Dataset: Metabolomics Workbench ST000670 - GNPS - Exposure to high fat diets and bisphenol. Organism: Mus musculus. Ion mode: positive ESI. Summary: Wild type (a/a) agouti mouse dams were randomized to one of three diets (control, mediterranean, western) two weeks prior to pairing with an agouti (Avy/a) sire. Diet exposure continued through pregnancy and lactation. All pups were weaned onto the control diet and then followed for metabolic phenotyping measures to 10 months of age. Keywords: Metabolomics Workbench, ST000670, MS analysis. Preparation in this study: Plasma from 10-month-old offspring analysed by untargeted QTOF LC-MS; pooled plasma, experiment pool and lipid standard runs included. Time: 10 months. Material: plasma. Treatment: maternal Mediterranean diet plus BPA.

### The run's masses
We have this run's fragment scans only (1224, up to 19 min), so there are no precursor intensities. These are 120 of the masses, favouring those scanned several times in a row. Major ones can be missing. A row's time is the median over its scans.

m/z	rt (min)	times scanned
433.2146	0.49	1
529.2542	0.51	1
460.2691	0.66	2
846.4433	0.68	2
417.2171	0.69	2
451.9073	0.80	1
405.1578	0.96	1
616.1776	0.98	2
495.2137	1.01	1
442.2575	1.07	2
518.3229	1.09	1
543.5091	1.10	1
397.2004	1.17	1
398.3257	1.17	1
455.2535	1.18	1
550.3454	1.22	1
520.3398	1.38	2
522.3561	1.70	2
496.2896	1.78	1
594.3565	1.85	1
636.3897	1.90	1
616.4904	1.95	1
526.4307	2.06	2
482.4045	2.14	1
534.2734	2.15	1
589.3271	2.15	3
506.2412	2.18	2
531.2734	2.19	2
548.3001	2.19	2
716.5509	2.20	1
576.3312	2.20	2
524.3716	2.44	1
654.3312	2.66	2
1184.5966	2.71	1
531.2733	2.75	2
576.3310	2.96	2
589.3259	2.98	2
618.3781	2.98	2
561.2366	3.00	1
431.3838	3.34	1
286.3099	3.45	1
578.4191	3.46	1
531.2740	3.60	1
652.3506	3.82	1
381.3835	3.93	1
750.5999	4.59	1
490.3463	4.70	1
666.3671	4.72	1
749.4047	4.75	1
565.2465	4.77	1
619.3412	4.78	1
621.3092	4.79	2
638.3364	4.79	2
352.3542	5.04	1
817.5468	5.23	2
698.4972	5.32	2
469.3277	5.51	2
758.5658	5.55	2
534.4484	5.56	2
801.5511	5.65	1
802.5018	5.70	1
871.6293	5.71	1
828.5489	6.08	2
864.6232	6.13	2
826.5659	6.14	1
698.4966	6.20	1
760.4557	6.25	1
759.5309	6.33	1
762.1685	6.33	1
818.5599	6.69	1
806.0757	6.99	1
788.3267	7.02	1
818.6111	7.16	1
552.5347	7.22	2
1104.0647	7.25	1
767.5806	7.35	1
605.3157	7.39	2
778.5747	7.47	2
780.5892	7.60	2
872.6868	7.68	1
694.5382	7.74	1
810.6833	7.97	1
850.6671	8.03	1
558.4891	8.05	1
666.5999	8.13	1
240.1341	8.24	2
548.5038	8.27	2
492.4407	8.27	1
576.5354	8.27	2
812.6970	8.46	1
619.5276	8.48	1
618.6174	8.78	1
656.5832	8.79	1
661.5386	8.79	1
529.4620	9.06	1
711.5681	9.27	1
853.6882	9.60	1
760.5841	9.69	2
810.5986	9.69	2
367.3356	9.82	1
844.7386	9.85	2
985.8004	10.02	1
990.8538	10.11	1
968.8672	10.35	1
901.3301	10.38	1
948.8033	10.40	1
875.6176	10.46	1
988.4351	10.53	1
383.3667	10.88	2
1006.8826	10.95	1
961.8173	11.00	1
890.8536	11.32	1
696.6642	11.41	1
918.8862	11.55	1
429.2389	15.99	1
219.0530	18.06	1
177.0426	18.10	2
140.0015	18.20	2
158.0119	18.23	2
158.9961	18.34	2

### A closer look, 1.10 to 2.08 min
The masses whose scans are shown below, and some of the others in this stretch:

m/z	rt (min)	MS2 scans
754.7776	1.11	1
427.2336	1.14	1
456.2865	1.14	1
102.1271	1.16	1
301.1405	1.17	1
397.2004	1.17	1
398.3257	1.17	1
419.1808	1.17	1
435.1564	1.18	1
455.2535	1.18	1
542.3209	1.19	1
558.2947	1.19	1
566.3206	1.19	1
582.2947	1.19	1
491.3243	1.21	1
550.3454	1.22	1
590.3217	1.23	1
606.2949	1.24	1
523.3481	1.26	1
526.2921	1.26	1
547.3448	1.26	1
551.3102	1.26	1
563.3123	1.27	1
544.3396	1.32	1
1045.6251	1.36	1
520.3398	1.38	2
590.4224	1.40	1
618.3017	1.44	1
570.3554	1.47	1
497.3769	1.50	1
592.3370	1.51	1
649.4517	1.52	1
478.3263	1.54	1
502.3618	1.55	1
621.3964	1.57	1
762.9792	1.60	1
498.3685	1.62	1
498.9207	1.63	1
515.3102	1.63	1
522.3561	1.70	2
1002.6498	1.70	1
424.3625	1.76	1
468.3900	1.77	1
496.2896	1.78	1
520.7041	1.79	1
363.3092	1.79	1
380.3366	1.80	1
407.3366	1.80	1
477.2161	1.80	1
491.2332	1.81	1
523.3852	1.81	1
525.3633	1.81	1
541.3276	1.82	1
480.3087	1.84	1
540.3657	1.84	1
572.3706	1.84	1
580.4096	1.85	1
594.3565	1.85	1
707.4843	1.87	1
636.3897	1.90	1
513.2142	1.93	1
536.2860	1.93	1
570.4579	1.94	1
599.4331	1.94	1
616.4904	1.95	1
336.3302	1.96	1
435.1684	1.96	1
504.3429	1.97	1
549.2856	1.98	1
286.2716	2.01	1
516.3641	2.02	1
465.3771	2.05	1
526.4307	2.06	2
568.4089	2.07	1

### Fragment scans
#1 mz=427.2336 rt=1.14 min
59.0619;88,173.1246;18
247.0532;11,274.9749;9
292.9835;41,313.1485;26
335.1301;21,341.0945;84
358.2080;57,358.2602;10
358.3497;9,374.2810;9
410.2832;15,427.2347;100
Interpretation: Ion formula probably C23H31N4O4+. This ion alone may not settle the call. Much of the strong signal is not assigned to this ion.

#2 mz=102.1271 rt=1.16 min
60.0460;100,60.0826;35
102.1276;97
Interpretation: Ion formula probably C6H16N+. Much of the strong signal is not assigned to this ion.

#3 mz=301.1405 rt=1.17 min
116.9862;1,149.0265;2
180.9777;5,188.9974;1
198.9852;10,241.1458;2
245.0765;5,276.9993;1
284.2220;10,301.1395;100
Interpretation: Ion formula probably C16H22NaO4+.

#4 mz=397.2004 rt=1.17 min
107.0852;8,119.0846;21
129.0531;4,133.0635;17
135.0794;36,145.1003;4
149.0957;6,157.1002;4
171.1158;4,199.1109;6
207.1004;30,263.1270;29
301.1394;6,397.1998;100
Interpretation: Ion formula probably C24H29O5+. (p = 0.58).
Structure candidates for C24H30O6 [M+H-H2O]+, most likely first: Dimethyldibenzylidene sorbitol, Cc1ccc(C2OC3COC(c4ccc(C)c(C)c4)OC3C(C(O)CO)O2)cc1C: 0.10 | Cc1cc(C)cc(C2OC3COC(c4cc(C)cc(C)c4)OC3C(C(O)CO)O2)c1: 0.03 | other: 0.87
Peak assignments: 107.0852 = C8H11+ | 119.0846 = C9H11+ | 129.0531 = C6H9O3+ | 133.0635 = C9H9O+ | 135.0794 = C9H11O+ | 145.1003 = C11H13+ | 149.0957 = C10H13O+ | 157.1002 = C12H13+ | 171.1158 = C13H15+ | 199.1109 = C14H15O+ | 207.1004 = C12H15O3+ | 263.1270 = C15H19O4+ | 397.1998 = C24H29O5+ (precursor)

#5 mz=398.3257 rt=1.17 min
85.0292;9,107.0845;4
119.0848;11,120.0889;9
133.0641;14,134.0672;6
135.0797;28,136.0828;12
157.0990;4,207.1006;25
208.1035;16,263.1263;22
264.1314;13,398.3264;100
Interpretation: Ion formula probably C23H44NO4+. (p = 0.57).
Peak assignments: 85.0292 = C4H5O2+ | 107.0845 = C8H11+ | 119.0848 = C9H11+ | 133.0641 = C9H9O+ | 135.0797 = C9H11O+ | 207.1006 = C12H15O3+ | 398.3264 = C23H44NO4+ (precursor)

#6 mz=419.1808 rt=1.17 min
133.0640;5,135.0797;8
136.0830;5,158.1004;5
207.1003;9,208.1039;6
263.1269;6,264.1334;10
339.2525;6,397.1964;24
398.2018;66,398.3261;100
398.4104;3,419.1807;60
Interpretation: Ion formula probably C24H28NaO5+. Much of the strong signal is not assigned to this ion.

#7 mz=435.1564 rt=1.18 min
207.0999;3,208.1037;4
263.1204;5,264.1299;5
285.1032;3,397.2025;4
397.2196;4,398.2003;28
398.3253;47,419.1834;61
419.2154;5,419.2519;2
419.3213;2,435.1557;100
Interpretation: Ion formula probably C22H28O7P+. Possibly formed in the source. Much of the strong signal is not assigned to this ion.

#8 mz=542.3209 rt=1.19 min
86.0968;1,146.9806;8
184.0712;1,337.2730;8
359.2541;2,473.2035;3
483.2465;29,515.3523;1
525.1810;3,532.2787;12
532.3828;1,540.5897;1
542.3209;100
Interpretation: C26H50NNaO7P+; most likely C26H50NO7P as [M+Na]+. No structure assigned. (p = 0.92).
Peak assignments: 146.9806 = C2H5NaO4P+ | 359.2541 = C21H36NaO3+ | 483.2465 = C23H41NaO7P+ loss of C3H9N | 542.3209 = C26H50NNaO7P+ (precursor)

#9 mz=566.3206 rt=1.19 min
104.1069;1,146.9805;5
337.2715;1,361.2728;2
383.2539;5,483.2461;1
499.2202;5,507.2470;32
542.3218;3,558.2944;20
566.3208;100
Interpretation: C28H50NNaO7P+; most likely C28H50NO7P as [M+Na]+. No structure assigned. (p = 0.98).
Peak assignments: 146.9805 = C2H5NaO4P+ | 507.2470 = C25H41NaO7P+ loss of C3H9N | 566.3208 = C28H50NNaO7P+ (precursor)

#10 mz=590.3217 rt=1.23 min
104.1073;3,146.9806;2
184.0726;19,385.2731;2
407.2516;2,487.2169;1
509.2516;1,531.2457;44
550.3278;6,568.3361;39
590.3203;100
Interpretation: A weak lead: LPC 22:6, C30H50NO7P, [M+Na]+. (p = 0.61).
Peak assignments: 104.1073 = C5H14NO+ | 146.9806 = C2H5NaO4P+ | 531.2457 = C27H41NaO7P+ loss of C3H9N | 590.3203 = C30H50NNaO7P+ (precursor)

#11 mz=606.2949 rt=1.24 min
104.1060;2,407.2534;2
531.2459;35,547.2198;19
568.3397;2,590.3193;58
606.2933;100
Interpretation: Comes out with scan 10, and together they fit one molecule, C30H50NO7P, as [M+Na]+ there and [M+K]+ here. That would make the ion C30H50KNO7P+.

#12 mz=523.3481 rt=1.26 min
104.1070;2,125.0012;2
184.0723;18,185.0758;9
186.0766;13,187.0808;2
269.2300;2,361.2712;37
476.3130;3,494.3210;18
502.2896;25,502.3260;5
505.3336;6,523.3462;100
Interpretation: Precursor loses H2O to 505.3336. By mass alone: 104.1070 C5H14NO+.

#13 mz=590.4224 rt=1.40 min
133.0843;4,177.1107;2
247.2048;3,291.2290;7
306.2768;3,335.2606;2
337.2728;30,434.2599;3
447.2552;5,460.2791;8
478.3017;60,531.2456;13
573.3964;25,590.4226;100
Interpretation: Ion formula probably C31H60NO9+. This scan alone may not settle the call. (p = 0.84).
Peak assignments: 247.2048 = C17H27O+ | 291.2290 = C19H31O2+ | 306.2768 = C20H36NO+ | 337.2728 = C21H37O3+ | 447.2552 = C22H39O9+ | 478.3017 = C23H44NO9+ | 573.3964 = C31H57O9+ loss of NH3 | 590.4226 = C31H60NO9+ (precursor)

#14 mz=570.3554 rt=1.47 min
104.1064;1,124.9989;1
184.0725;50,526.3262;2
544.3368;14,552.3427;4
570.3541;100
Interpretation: Level 3: LPC 22:5 | C30H52NO7P | [M+H]+.
Peak assignments: 184.0725 = C5H15NO4P+ | 544.3368 = C28H51NO7P+ loss of C2H2 | 552.3427 = C30H51NO6P+ loss of H2O | 570.3541 = C30H53NO7P+ (precursor)

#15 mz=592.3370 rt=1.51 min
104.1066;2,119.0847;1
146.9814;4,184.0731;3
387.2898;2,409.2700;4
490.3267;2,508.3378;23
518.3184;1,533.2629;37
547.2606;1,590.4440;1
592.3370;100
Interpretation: Elutes with scan 14, and together they fit one molecule, C30H52NO7P, as [M+H]+ there and [M+Na]+ here. A weak lead: LPC 22:5, C30H52NO7P, [M+Na]+. (p = 0.62).
Peak assignments: 104.1066 = C5H14NO+ | 146.9814 = C2H5NaO4P+ | 533.2629 = C27H43NaO7P+ loss of C3H9N | 592.3370 = C30H52NNaO7P+ (precursor)

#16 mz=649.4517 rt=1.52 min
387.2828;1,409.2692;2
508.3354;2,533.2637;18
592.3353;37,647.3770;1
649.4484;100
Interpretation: Ion formula probably C32H66NaO11+. This ion alone may not settle the call.

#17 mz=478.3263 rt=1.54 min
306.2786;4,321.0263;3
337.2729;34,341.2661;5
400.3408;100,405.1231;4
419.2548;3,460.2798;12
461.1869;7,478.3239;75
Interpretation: Ion formula probably C24H49NO6P+. This ion alone may not settle the call.

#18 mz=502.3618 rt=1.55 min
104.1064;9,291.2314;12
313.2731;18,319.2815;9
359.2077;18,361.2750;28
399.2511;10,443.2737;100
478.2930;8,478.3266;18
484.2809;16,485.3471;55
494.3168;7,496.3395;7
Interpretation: Ion formula probably C27H53NO5P+. Possibly formed in the source.

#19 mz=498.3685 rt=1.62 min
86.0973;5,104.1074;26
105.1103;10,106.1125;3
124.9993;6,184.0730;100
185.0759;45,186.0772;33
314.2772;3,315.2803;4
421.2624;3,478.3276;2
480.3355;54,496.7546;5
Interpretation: By mass alone: 104.1074 C5H14NO+, 86.0973 C5H12N+. Possible markers: 104.1074 (choline).

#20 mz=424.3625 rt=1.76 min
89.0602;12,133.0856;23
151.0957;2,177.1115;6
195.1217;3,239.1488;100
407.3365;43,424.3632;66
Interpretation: [M+NH4]+ of C22H46O6; probably Laureth-5, CCCCCCCCCCCCOCCOCCOCCOCCOCCO or a near isomer. (p = 0.78).
Peak assignments: 239.1488 = C10H23O6+ | 407.3365 = C22H47O6+ loss of NH3 | 424.3632 = C22H50NO6+ (precursor)

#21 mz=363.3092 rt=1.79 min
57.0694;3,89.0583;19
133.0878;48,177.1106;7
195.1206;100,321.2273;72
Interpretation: C20H43O5+; most likely C20H42O5 as [M+H]+. No structure assigned.

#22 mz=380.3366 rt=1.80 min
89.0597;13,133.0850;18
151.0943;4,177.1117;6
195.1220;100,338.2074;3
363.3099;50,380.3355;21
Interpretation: Elutes with scan 21, and together they fit one molecule, C20H42O5, as [M+H]+ there and [M+NH4]+ here. [M+NH4]+ of C20H42O5; probably 3,6,9,12-Tetraoxatetracosan-1-ol, CCCCCCCCCCCCOCCOCCOCCOCCO or a near isomer. (p = 0.79).
Peak assignments: 195.1220 = C8H19O5+ | 363.3099 = C20H43O5+ loss of NH3 | 380.3355 = C20H46NO5+ (precursor)

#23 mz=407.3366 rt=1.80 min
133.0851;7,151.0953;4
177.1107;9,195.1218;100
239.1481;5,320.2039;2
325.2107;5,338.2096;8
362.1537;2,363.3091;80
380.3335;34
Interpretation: Appears at about the same time as scan 20, and together they fit one molecule, C22H46O6, as [M+NH4]+ there and [M+H]+ here. [M+H]+ of C22H46O6; a weak lead is Laureth-5, CCCCCCCCCCCCOCCOCCOCCOCCOCCO or something close to it. (p = 0.51).
Peak assignments: 151.0953 = C6H15O4+ | 195.1218 = C8H19O5+ | 239.1481 = C10H23O6+ | 363.3091 = C20H43O5+ loss of C2H4O

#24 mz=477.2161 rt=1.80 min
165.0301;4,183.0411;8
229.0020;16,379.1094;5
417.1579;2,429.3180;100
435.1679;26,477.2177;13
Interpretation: Ion formula probably C22H39O7P2+. This scan alone may not settle the call. Much of the strong signal is not assigned to this ion.

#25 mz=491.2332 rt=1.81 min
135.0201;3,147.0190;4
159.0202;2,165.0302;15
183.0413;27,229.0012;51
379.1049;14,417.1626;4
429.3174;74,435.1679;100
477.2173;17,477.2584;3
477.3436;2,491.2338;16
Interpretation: Ion formula probably C23H41O7P2+. (p = 0.59).
Peak assignments: 147.0190 = C5H8O3P+ | 165.0302 = C5H10O4P+ | 229.0012 = C5H11O6P2+ | 379.1049 = C15H25O7P2+ | 435.1679 = C19H33O7P2+ loss of C4H8 | 477.2173 = C22H39O7P2+ loss of CH2 | 491.2338 = C23H41O7P2+ (precursor)

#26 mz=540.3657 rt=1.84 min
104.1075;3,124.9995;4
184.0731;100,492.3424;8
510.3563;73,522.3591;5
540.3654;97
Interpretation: A weak lead: LPC 18:0;O, C26H54NO8P, [M+H]+. (p = 0.85).
Peak assignments: 124.9995 = C2H6O4P+ | 184.0731 = C5H15NO4P+ | 492.3424 = C25H51NO6P+ loss of CH4O2 | 510.3563 = C25H53NO7P+ loss of CH2O | 522.3591 = C26H53NO7P+ loss of H2O | 540.3654 = C26H55NO8P+ (precursor)

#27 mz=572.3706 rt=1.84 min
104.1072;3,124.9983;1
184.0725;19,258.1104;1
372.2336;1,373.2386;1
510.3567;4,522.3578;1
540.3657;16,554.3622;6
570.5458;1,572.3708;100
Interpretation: Lipid: LPC 22:4 (C30H54NO7P, [M+H]+).
Peak assignments: 104.1072 = C5H14NO+ | 124.9983 = C2H6O4P+ | 184.0725 = C5H15NO4P+ | 522.3578 = C26H53NO7P+ loss of C4H2 | 554.3622 = C30H53NO6P+ loss of H2O | 572.3708 = C30H55NO7P+ (precursor)

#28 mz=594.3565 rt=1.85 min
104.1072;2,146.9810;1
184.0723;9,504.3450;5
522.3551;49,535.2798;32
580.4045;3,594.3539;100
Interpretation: Comes out with scan 27, and together they fit one molecule, C30H54NO7P, as [M+H]+ there and [M+Na]+ here. A weak lead: LPC 22:4, C30H54NO7P, [M+Na]+. This ion alone may not settle the call. (p = 0.57).
Peak assignments: 104.1072 = C5H14NO+ | 535.2798 = C27H45NaO7P+ loss of C3H9N | 594.3539 = C30H54NNaO7P+ (precursor)

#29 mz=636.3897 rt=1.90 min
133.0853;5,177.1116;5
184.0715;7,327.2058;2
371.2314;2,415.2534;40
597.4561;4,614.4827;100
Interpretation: Ion formula probably C31H59NO10P+. This scan alone may not settle the call.

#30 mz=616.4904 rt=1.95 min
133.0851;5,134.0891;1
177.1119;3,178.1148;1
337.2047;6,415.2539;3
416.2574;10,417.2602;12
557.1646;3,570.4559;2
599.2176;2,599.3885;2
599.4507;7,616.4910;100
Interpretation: Ion formula probably C31H68NO10+. The selected precursor is its M+2 isotope peak.

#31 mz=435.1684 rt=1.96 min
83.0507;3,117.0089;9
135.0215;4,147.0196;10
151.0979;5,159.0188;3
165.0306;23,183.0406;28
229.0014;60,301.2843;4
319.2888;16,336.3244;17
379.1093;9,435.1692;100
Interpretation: Ion formula probably C24H29NaO4P+. Possibly formed in the source. (p = 0.76).
Peak assignments: 229.0014 = C10H7NaO3P+ | 379.1093 = C20H21NaO4P+ loss of C4H8 | 435.1692 = C24H29NaO4P+ (precursor)

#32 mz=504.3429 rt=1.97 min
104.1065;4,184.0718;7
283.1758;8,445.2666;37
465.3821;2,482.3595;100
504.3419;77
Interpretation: Ion formula probably C24H52NNaO6P+.

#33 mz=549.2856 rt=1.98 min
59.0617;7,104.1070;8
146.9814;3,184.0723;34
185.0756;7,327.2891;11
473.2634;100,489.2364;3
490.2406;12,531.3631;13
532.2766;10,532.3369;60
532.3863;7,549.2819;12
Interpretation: By mass alone: 104.1070 C5H14NO+, 59.0617 C2H7N2+.

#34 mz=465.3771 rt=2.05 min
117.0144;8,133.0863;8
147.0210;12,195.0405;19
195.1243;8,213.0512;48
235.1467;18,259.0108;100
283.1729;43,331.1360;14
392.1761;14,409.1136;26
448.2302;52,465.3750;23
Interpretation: Ion formula probably C25H53O7+. This ion alone may not settle the call. Much of the strong signal is not assigned to this ion.

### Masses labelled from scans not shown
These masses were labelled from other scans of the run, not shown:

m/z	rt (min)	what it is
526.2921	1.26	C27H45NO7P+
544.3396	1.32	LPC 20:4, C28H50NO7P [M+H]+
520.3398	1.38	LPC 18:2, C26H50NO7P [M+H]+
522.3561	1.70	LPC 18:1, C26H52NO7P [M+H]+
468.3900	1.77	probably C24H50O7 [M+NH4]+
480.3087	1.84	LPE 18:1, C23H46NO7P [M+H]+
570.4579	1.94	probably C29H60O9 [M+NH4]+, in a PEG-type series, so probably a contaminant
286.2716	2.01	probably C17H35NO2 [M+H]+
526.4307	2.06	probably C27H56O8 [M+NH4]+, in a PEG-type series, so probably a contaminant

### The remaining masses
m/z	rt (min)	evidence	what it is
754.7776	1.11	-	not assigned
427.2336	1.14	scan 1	tentatively C23H31N4O4+ (the spectrum may be mixed)
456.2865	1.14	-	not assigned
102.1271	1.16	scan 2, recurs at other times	tentatively C6H16N+ (the spectrum may be mixed) (perhaps background, or a peak's tail)
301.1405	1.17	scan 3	tentatively C16H22NaO4+
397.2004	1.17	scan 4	tentatively C24H29O5+
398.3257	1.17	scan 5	tentatively C23H44NO4+
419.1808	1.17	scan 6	tentatively C24H28NaO5+ (the spectrum may be mixed)
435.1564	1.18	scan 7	tentatively C22H28O7P+ (the spectrum may be mixed)
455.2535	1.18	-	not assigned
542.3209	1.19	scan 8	probably C26H50NO7P [M+Na]+
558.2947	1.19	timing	probably [M+K]+ of the molecule that gives 542.3209 (C26H50NO7P)
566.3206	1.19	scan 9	probably C28H50NO7P [M+Na]+
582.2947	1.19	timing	probably [M+K]+ of the molecule that gives 566.3206 (C28H50NO7P)
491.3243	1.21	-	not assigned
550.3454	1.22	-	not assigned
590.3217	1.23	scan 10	tentatively LPC 22:6, C30H50NO7P [M+Na]+
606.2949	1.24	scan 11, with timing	probably [M+K]+ of the molecule that gives 590.3217 (tentatively LPC 22:6)
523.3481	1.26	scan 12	not assigned
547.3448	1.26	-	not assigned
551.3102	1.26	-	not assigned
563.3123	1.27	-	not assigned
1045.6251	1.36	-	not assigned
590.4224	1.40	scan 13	tentatively C31H60NO9+
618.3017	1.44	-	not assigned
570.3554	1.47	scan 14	LPC 22:5, C30H52NO7P [M+H]+
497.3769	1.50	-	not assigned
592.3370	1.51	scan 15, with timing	probably [M+Na]+ of the molecule that gives 570.3554 (LPC 22:5)
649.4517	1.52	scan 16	tentatively C32H66NaO11+
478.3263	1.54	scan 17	tentatively C24H49NO6P+
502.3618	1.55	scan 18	tentatively C27H53NO5P+
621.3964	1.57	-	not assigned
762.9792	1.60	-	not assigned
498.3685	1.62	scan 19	not assigned
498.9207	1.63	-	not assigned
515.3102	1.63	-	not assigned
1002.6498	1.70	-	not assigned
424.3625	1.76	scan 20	likely Laureth-5 or an isomer, C22H46O6 [M+NH4]+, usually a lab contaminant
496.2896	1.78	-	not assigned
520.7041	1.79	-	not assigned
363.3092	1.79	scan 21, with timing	probably [M+H]+ of the molecule that gives 380.3366 (likely 3,6,9,12-Tetraoxatetracosan-1-ol or an isomer), usually a lab contaminant
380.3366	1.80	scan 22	likely 3,6,9,12-Tetraoxatetracosan-1-ol or an isomer, C20H42O5 [M+NH4]+, usually a lab contaminant
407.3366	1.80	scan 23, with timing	probably [M+H]+ of the molecule that gives 424.3625 (likely Laureth-5 or an isomer), usually a lab contaminant
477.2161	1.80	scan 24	tentatively C22H39O7P2+ (the spectrum may be mixed)
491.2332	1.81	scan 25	tentatively C23H41O7P2+
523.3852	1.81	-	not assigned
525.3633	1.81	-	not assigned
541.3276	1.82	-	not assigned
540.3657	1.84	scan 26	tentatively LPC 18:0;O, C26H54NO8P [M+H]+
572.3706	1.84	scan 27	LPC 22:4, C30H54NO7P [M+H]+
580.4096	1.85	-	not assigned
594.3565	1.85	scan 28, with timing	probably [M+Na]+ of the molecule that gives 572.3706 (LPC 22:4)
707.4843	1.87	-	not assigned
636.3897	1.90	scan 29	tentatively C31H59NO10P+
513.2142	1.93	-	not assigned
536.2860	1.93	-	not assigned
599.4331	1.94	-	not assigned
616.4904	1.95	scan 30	perhaps an isotope peak of C31H68NO10+
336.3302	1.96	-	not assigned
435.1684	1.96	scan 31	tentatively C24H29NaO4P+
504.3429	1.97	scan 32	tentatively C24H52NNaO6P+
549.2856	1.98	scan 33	not assigned
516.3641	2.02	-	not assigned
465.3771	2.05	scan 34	tentatively C25H53O7+ (the spectrum may be mixed)
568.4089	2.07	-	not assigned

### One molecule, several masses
- At 1.19 min, 2 masses probably come from one molecule, C26H50NO7P: 542.3209 [M+Na]+ and 558.2947 [M+K]+.
- At 1.19 min, 2 masses probably come from one molecule, C28H50NO7P: 566.3206 [M+Na]+ and 582.2947 [M+K]+.
- At 1.23 min, 2 masses probably come from one molecule, tentatively LPC 22:6 (C30H50NO7P): 590.3217 [M+Na]+ and 606.2949 [M+K]+.
- At 1.47 min, 2 masses probably come from one molecule, LPC 22:5 (C30H52NO7P): 570.3554 [M+H]+ and 592.3370 [M+Na]+.
- At 1.76 min, 2 masses probably come from one molecule, likely Laureth-5 or an isomer (C22H46O6), usually a lab contaminant: 424.3625 [M+NH4]+ and 407.3366 [M+H]+.
- At 1.80 min, 2 masses probably come from one molecule, likely 3,6,9,12-Tetraoxatetracosan-1-ol or an isomer (C20H42O5), usually a lab contaminant: 380.3366 [M+NH4]+ and 363.3092 [M+H]+.
- At 1.84 min, 2 masses probably come from one molecule, LPC 22:4 (C30H54NO7P): 572.3706 [M+H]+ and 594.3565 [M+Na]+.